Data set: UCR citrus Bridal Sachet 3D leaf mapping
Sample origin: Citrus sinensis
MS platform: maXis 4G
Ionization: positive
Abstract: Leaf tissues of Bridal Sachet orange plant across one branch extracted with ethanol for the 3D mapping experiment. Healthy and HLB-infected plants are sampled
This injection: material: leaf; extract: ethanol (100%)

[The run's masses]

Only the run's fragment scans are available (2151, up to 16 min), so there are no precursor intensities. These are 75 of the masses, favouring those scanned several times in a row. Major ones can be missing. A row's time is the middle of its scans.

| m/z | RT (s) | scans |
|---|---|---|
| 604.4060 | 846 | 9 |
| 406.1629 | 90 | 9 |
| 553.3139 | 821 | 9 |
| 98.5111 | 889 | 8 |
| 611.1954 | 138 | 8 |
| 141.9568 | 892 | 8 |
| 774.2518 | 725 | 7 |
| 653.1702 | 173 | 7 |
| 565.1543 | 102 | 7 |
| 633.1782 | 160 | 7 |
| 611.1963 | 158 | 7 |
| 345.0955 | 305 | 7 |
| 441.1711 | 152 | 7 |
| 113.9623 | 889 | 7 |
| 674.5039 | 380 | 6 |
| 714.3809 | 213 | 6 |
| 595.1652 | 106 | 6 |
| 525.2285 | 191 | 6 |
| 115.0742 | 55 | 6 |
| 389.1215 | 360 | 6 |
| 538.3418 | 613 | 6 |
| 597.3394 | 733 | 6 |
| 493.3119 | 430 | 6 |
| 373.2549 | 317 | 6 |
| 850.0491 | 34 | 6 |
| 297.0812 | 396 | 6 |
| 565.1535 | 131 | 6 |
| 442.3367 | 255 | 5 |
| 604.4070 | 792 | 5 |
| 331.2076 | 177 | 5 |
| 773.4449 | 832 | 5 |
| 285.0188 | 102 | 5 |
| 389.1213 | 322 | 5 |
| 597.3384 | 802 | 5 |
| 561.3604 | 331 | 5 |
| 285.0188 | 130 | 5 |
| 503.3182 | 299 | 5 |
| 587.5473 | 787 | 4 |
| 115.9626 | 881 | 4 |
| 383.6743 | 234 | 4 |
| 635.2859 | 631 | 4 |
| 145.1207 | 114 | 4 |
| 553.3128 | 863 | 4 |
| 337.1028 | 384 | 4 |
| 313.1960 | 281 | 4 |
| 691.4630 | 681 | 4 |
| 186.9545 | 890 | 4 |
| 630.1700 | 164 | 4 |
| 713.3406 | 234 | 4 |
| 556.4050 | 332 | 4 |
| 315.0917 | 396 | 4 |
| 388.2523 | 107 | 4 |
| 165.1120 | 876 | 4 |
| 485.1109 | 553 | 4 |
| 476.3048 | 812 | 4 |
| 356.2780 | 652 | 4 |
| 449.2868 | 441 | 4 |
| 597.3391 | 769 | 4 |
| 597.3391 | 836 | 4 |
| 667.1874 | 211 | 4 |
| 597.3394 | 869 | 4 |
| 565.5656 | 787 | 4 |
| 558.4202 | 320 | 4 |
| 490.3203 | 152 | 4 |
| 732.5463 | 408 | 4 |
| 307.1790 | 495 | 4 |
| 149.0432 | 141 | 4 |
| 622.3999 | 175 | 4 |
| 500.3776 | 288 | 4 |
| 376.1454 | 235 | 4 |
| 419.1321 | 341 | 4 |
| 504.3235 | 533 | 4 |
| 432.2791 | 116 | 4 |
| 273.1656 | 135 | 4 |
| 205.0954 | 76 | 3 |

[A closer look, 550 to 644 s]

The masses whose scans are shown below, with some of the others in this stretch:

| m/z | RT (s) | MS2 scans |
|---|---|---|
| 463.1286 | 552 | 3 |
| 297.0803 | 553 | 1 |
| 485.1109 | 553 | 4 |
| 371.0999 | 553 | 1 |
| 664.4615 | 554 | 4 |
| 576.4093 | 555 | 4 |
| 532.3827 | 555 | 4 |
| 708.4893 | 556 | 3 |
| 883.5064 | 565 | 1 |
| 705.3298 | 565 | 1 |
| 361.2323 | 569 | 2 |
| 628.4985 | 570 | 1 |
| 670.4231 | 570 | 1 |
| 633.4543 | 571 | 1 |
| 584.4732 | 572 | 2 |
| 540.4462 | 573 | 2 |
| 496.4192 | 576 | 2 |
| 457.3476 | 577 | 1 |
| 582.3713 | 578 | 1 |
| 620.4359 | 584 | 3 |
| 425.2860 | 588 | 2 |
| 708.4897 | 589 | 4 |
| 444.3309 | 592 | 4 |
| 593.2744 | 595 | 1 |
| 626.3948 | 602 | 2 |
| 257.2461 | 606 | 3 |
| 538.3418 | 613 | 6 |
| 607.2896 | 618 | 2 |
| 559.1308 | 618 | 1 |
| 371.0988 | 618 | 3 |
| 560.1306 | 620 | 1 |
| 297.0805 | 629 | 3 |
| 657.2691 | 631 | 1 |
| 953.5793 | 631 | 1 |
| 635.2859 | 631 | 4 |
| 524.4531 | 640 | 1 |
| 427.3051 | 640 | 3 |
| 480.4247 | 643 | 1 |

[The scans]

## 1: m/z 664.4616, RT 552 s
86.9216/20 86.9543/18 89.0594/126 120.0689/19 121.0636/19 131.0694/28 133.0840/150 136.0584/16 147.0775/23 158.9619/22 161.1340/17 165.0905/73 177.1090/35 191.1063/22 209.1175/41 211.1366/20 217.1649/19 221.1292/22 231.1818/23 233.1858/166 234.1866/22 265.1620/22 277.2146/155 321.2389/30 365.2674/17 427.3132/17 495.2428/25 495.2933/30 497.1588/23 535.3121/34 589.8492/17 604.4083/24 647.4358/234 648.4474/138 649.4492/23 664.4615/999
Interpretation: Tentatively Oxtoxynol-10, CC(C)(C)CC(C)(C)c1ccc(OCCOCCOCCOCCOCCOCCOCCOCCOCCOCCO)cc1 (C34H62O11, [M+NH4]+). Confidence 0.57.
Chance of each structure for C34H62O11 [M+NH4]+:
Oxtoxynol-10, CC(C)(C)CC(C)(C)c1ccc(OCCOCCOCCOCCOCCOCCOCCOCCOCCOCCO)cc1 (0.57)
CCCCCCCCc1ccc(OCCOCCOCCOCCOCCOCCOCCOCCOCCOCCO)cc1 (0.10)
CCCCCC(C)(C)c1ccc(OCCOCCOCCOCCOCCOCCOCCOCCOCCOCCO)cc1 (0.04)
something else (0.29)
Assigned peaks:
89.0594 C4H9O2+
121.0636 C8H9O+
131.0694 C6H11O3+
133.0840 C6H13O3+
165.0905 C10H13O2+
191.1063 C12H15O2+
209.1175 C12H17O3+
265.1620 C12H25O6+
277.2146 C18H29O2+
321.2389 C20H33O3+
365.2674 C22H37O4+
535.3121 C26H47O11+ loss of C8H19N
604.4083 C31H58NO10+ loss of C3H8O
647.4358 C34H63O11+ loss of NH3
664.4615 precursor

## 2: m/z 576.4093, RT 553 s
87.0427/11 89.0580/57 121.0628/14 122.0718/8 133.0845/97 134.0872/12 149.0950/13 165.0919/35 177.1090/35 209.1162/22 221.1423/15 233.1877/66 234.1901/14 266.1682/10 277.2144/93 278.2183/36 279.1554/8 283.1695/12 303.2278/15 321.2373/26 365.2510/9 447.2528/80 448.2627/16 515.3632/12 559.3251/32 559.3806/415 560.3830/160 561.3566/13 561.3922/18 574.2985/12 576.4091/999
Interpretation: [M+NH4]+ of C30H54O9, probably Anapoe-X-114, CC(C)(C)CC(C)(C)c1ccc(OCCOCCOCCOCCOCCOCCOCCOCCO)cc1. Confidence 0.74.
Chance of each structure for C30H54O9 [M+NH4]+:
Anapoe-X-114, CC(C)(C)CC(C)(C)c1ccc(OCCOCCOCCOCCOCCOCCOCCOCCO)cc1 (0.74)
CCCCCCCCc1ccc(OCCOCCOCCOCCOCCOCCOCCOCCO)cc1 (0.04)
something else (0.22)
Assigned peaks:
89.0580 C4H9O2+
133.0845 C6H13O3+
165.0919 C10H13O2+
209.1162 C12H17O3+
233.1877 C16H25O+
277.2144 C18H29O2+
447.2528 C22H39O9+ loss of C8H19N
559.3806 C30H55O9+ loss of NH3
576.4091 precursor

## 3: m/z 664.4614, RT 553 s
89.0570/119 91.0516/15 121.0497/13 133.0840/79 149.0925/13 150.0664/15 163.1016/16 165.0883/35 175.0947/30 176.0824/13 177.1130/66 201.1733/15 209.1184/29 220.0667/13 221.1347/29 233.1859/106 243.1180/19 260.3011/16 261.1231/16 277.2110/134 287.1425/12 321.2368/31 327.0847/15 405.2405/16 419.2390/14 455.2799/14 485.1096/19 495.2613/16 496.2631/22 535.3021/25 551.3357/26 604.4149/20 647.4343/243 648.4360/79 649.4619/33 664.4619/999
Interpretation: The ion is C34H66NO11+. A better scan would help confirm this.

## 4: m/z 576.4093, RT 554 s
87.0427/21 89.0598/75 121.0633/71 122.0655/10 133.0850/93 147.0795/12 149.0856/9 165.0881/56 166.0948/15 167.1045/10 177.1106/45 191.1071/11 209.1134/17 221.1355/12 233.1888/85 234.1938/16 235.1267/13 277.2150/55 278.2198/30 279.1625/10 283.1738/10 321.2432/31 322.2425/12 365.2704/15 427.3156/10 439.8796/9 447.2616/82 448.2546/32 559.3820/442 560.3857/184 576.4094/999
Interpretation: [M+NH4]+ of C30H54O9, probably Anapoe-X-114, CC(C)(C)CC(C)(C)c1ccc(OCCOCCOCCOCCOCCOCCOCCOCCO)cc1. Confidence 0.74.
Chance of each structure for C30H54O9 [M+NH4]+:
Anapoe-X-114, CC(C)(C)CC(C)(C)c1ccc(OCCOCCOCCOCCOCCOCCOCCOCCO)cc1 (0.74)
CCCCCCCCc1ccc(OCCOCCOCCOCCOCCOCCOCCOCCO)cc1 (0.04)
something else (0.22)
Assigned peaks:
87.0427 C4H7O2+
89.0598 C4H9O2+
121.0633 C8H9O+
133.0850 C6H13O3+
177.1106 C8H17O4+
233.1888 C16H25O+
277.2150 C18H29O2+
448.2546 C21H38NO9+ loss of C9H20
559.3820 C30H55O9+ loss of NH3
576.4094 precursor

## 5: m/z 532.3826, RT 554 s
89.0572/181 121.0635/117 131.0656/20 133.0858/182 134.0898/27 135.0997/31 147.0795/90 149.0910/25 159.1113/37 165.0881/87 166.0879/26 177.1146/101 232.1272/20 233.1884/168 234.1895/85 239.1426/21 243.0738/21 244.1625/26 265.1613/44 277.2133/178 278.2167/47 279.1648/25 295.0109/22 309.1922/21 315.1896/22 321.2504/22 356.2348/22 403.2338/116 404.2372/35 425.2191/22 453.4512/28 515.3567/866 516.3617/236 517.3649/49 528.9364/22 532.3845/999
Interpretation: [M+NH4]+ of C28H50O8, probably CC(C)(C)CC(C)(C)c1ccc(OCCOCCOCCOCCOCCOCCOCCO)cc1. Confidence 0.74.
Chance of each structure for C28H50O8 [M+NH4]+:
CC(C)(C)CC(C)(C)c1ccc(OCCOCCOCCOCCOCCOCCOCCO)cc1 (0.74)
CCCCCC(C)(C)c1ccc(OCCOCCOCCOCCOCCOCCOCCO)cc1 (0.04)
something else (0.22)
Assigned peaks:
121.0635 C8H9O+
147.0795 C10H11O+
233.1884 C16H25O+
265.1613 C12H25O6+
277.2133 C18H29O2+
403.2338 C20H35O8+ loss of C8H19N
515.3567 C28H51O8+ loss of NH3
532.3845 precursor

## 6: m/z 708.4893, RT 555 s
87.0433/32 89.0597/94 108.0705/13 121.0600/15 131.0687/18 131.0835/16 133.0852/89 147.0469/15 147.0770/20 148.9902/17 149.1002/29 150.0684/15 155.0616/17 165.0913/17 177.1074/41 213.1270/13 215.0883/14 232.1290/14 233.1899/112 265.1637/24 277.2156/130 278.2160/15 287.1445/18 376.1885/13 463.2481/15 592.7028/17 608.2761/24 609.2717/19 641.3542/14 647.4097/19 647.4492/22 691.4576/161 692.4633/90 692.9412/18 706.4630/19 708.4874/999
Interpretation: Tentative composition C36H70NO12+. Confidence 0.57.
Assigned peaks:
87.0433 C4H7O2+
89.0597 C4H9O2+
131.0687 C6H11O3+
131.0835 C10H11+
133.0852 C6H13O3+
165.0913 C10H13O2+
213.1270 C15H17O+
233.1899 C16H25O+
265.1637 C12H25O6+
277.2156 C18H29O2+
287.1445 C21H19O+
376.1885 C24H26NO3+
463.2481 C22H39O10+
691.4576 C36H67O12+ loss of NH3
708.4874 precursor

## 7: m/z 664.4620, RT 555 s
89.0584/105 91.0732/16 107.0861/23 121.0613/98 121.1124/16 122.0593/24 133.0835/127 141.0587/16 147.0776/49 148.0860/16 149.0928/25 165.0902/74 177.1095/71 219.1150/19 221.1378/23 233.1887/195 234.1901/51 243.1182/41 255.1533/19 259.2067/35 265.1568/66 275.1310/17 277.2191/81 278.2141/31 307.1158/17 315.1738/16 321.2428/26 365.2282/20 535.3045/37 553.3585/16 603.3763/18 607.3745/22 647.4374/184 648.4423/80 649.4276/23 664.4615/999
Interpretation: Tentatively Oxtoxynol-10, CC(C)(C)CC(C)(C)c1ccc(OCCOCCOCCOCCOCCOCCOCCOCCOCCOCCO)cc1 (C34H62O11, [M+NH4]+). Confidence 0.56.
Chance of each structure for C34H62O11 [M+NH4]+:
Oxtoxynol-10, CC(C)(C)CC(C)(C)c1ccc(OCCOCCOCCOCCOCCOCCOCCOCCOCCOCCO)cc1 (0.56)
CCCCCCCCc1ccc(OCCOCCOCCOCCOCCOCCOCCOCCOCCOCCO)cc1 (0.10)
CCCCCC(C)(C)c1ccc(OCCOCCOCCOCCOCCOCCOCCOCCOCCOCCO)cc1 (0.04)
something else (0.30)
Assigned peaks:
89.0584 C4H9O2+
107.0861 C8H11+
165.0902 C10H13O2+
219.1150 C17H15+
221.1378 C10H21O5+
233.1887 C16H25O+
243.1182 C19H15+
259.2067 C18H27O+
265.1568 C19H21O+
307.1158 C16H19O6+
315.1738 C23H23O+
321.2428 C20H33O3+
535.3045 C26H47O11+ loss of C8H19N
553.3585 C27H53O11+ loss of C7H13N
647.4374 C34H63O11+ loss of NH3
664.4615 precursor

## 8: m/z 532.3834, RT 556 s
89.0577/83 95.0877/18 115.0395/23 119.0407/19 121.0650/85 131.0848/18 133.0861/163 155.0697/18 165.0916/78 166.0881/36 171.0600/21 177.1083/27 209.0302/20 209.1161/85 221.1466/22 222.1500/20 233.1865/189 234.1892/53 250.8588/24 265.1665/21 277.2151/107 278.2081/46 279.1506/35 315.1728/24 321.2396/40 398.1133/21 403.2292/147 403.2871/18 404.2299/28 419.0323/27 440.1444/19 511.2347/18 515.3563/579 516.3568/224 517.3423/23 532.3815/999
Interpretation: [M+NH4]+ of C28H50O8, probably CC(C)(C)CC(C)(C)c1ccc(OCCOCCOCCOCCOCCOCCOCCO)cc1. Confidence 0.74.
Chance of each structure for C28H50O8 [M+NH4]+:
CC(C)(C)CC(C)(C)c1ccc(OCCOCCOCCOCCOCCOCCOCCO)cc1 (0.74)
CCCCCC(C)(C)c1ccc(OCCOCCOCCOCCOCCOCCOCCO)cc1 (0.04)
something else (0.22)
Assigned peaks:
115.0395 C5H7O3+
121.0650 C8H9O+
165.0916 C10H13O2+
209.1161 C12H17O3+
277.2151 C18H29O2+
403.2292 C20H35O8+ loss of C8H19N
515.3563 C28H51O8+ loss of NH3
532.3815 precursor

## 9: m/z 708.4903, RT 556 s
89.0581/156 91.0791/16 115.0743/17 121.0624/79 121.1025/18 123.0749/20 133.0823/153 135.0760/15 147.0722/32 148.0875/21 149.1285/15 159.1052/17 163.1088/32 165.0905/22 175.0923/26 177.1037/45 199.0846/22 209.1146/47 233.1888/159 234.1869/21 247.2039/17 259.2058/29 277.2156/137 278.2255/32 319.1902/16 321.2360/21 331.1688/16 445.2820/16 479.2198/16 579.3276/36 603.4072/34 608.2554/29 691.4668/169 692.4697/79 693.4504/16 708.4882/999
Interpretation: Likely formula C36H66O12 ([M+NH4]+, ion C36H70NO12+). A better scan would help confirm this. Confidence 0.89.
Chance of each structure for C36H66O12 [M+NH4]+:
Octoxynol-11, CC(C)(C)CC(C)(C)c1ccc(OCCOCCOCCOCCOCCOCCOCCOCCOCCOCCOCCO)cc1 (0.20)
CCCCCCCCc1ccc(OCCOCCOCCOCCOCCOCCOCCOCCOCCOCCOCCO)cc1 (0.12)
something else (0.68)
Assigned peaks:
89.0581 C4H9O2+
115.0743 C6H11O2+
165.0905 C10H13O2+
209.1146 C12H17O3+
233.1888 C16H25O+
247.2039 C17H27O+
259.2058 C18H27O+
277.2156 C18H29O2+
319.1902 C19H27O4+
331.1688 C23H23O2+
445.2820 C23H41O8+
603.4072 C32H59O10+ loss of C4H11NO2
691.4668 C36H67O12+ loss of NH3
708.4882 precursor

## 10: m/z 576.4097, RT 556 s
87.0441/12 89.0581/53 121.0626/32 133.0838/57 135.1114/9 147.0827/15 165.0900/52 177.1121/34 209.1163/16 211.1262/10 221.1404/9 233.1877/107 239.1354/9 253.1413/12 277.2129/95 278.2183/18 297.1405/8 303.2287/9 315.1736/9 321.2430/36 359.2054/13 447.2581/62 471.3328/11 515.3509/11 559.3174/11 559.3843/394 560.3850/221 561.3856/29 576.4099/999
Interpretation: [M+NH4]+ of C30H54O9, probably Anapoe-X-114, CC(C)(C)CC(C)(C)c1ccc(OCCOCCOCCOCCOCCOCCOCCOCCO)cc1. Confidence 0.74. Likely class: Benzene and substituted derivatives.
Chance of each structure for C30H54O9 [M+NH4]+:
Anapoe-X-114, CC(C)(C)CC(C)(C)c1ccc(OCCOCCOCCOCCOCCOCCOCCOCCO)cc1 (0.74)
CCCCCCCCc1ccc(OCCOCCOCCOCCOCCOCCOCCOCCO)cc1 (0.04)
something else (0.22)
Assigned peaks:
89.0581 C4H9O2+
133.0838 C6H13O3+
165.0900 C10H13O2+
177.1121 C8H17O4+
233.1877 C16H25O+
277.2129 C18H29O2+
447.2581 C22H39O9+ loss of C8H19N
559.3843 C30H55O9+ loss of NH3
576.4099 precursor

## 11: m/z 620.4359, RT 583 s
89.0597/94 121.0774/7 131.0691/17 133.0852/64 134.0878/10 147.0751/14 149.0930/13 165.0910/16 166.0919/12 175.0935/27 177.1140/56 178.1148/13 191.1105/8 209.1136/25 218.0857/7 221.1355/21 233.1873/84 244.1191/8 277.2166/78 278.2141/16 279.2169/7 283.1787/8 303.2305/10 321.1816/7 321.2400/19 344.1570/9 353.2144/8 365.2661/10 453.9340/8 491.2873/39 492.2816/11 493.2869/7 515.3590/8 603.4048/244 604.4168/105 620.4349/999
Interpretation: The ion is C32H62NO10+. Confidence 0.99.
Assigned peaks:
89.0597 C4H9O2+
131.0691 C6H11O3+
133.0852 C6H13O3+
165.0910 C10H13O2+
221.1355 C10H21O5+
233.1873 C16H25O+
277.2166 C18H29O2+
303.2305 C20H31O2+
321.2400 C20H33O3+
491.2873 C24H43O10+ loss of C8H19N
492.2816 C23H42NO10+ loss of C9H20
603.4048 C32H59O10+ loss of NH3
620.4349 precursor

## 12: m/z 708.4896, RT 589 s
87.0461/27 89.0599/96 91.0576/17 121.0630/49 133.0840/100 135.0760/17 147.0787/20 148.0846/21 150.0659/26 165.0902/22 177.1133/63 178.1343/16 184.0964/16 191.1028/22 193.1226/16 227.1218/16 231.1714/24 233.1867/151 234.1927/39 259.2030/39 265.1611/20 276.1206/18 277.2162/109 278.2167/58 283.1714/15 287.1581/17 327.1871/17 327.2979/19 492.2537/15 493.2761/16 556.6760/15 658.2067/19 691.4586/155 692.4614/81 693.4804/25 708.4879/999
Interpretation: The ion is C36H70NO12+. Confidence 0.98.
Assigned peaks:
89.0599 C4H9O2+
121.0630 C8H9O+
133.0840 C6H13O3+
147.0787 C10H11O+
165.0902 C10H13O2+
184.0964 C9H14NO3+
193.1226 C12H17O2+
231.1714 C16H23O+
259.2030 C18H27O+
265.1611 C12H25O6+
276.1206 C15H18NO4+
277.2162 C18H29O2+
283.1714 C12H27O7+
691.4586 C36H67O12+ loss of NH3
692.4614 C35H66NO12+ loss of CH4
708.4879 precursor

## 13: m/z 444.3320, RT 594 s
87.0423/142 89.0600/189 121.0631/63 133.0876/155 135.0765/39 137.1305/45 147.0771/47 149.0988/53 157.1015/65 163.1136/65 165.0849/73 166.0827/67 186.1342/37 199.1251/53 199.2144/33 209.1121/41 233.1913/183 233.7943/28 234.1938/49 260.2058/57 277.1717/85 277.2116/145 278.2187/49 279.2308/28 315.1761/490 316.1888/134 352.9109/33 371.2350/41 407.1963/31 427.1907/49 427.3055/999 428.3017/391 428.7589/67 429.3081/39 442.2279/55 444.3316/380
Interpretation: The ion is C24H46NO6+. Confidence 1.00.
Assigned peaks:
87.0423 C4H7O2+
121.0631 C8H9O+
137.1305 C10H17+
157.1015 C12H13+
233.1913 C16H25O+
315.1761 C16H27O6+ loss of C8H19N
427.3055 C24H43O6+ loss of NH3
428.3017 C23H42NO6+ loss of CH4
444.3316 precursor

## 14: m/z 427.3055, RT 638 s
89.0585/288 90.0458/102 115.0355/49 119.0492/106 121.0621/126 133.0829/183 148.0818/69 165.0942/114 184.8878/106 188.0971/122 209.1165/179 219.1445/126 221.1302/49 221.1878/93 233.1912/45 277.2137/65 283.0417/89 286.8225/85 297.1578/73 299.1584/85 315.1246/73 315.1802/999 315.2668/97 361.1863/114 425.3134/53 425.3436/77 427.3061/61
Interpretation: The ion is C24H43O6+. This ion alone may not settle the call. Confidence 0.96.
Assigned peaks:
119.0492 C8H7O+
209.1165 C12H17O3+
221.1302 C17H17+
221.1878 C15H25O+
233.1912 C16H25O+ loss of C8H18O5
277.2137 C18H29O2+ loss of C6H14O4
315.1802 C16H27O6+ loss of C8H16
315.2668 C22H35O+
427.3061 precursor

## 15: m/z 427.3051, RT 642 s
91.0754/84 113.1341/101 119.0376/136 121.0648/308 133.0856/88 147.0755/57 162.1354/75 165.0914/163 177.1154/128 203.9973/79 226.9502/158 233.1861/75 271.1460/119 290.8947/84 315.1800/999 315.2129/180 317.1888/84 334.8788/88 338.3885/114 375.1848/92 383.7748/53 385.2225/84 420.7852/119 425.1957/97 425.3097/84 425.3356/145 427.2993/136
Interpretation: The ion is C24H43O6+. This ion alone may not settle the call. Confidence 0.95.
Assigned peaks:
91.0754 C4H11O2+
121.0648 C8H9O+
165.0914 C10H13O2+
315.1800 C16H27O6+ loss of C8H16
315.2129 C17H31O5+ loss of C7H12O
427.2993 precursor

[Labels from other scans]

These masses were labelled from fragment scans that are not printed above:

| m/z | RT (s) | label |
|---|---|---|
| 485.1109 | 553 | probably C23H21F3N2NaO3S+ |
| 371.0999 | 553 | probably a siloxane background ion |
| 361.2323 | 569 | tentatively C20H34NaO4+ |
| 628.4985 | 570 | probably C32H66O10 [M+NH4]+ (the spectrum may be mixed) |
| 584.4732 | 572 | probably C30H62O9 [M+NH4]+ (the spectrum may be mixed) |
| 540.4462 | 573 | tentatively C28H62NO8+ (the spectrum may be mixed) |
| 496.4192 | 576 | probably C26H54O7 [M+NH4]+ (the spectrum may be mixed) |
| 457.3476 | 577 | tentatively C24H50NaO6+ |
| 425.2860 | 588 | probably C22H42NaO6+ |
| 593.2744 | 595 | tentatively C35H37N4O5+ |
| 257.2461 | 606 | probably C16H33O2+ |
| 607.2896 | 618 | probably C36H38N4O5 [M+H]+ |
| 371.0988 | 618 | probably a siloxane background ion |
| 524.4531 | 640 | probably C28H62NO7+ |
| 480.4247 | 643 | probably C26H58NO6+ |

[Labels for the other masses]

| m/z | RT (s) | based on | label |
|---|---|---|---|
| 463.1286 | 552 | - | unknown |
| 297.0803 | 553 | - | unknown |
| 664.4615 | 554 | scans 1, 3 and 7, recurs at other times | tentatively Oxtoxynol-10, C34H62O11 [M+NH4]+, usually a lab contaminant (perhaps background, or a peak's tail) |
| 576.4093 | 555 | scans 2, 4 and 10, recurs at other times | likely Anapoe-X-114, C30H54O9 [M+NH4]+, usually a lab contaminant (perhaps background, or a peak's tail) |
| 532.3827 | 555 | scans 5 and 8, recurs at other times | likely CC(C)(C)CC(C)(C)c1ccc(OCCOCCOCCOCCOCCOCCOCCO)cc1, C28H50O8 [M+NH4]+, usually a lab contaminant (perhaps background, or a peak's tail) |
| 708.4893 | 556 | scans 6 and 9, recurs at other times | probably C36H66O12 [M+NH4]+ (perhaps background, or a peak's tail) |
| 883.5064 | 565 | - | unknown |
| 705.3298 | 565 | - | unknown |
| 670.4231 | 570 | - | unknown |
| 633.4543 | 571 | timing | probably [M+Na]+ of the molecule that gives 628.4985 (C32H66O10) |
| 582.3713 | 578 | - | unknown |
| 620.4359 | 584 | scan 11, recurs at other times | C32H62NO10+ (perhaps background, or a peak's tail) |
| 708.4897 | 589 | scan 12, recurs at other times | C36H70NO12+ (perhaps background, or a peak's tail) |
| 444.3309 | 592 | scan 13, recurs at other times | C24H46NO6+ (perhaps background, or a peak's tail) |
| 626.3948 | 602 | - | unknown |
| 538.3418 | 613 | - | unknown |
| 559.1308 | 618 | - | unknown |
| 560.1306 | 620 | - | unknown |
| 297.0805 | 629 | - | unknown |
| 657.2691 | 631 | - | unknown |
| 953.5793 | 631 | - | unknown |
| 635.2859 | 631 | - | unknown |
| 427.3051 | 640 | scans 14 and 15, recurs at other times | probably C24H43O6+ (perhaps background, or a peak's tail) |

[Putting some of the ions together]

- At 570 s, 2 masses probably come from one molecule, C32H66O10: 628.4985 [M+NH4]+ and 633.4543 [M+Na]+.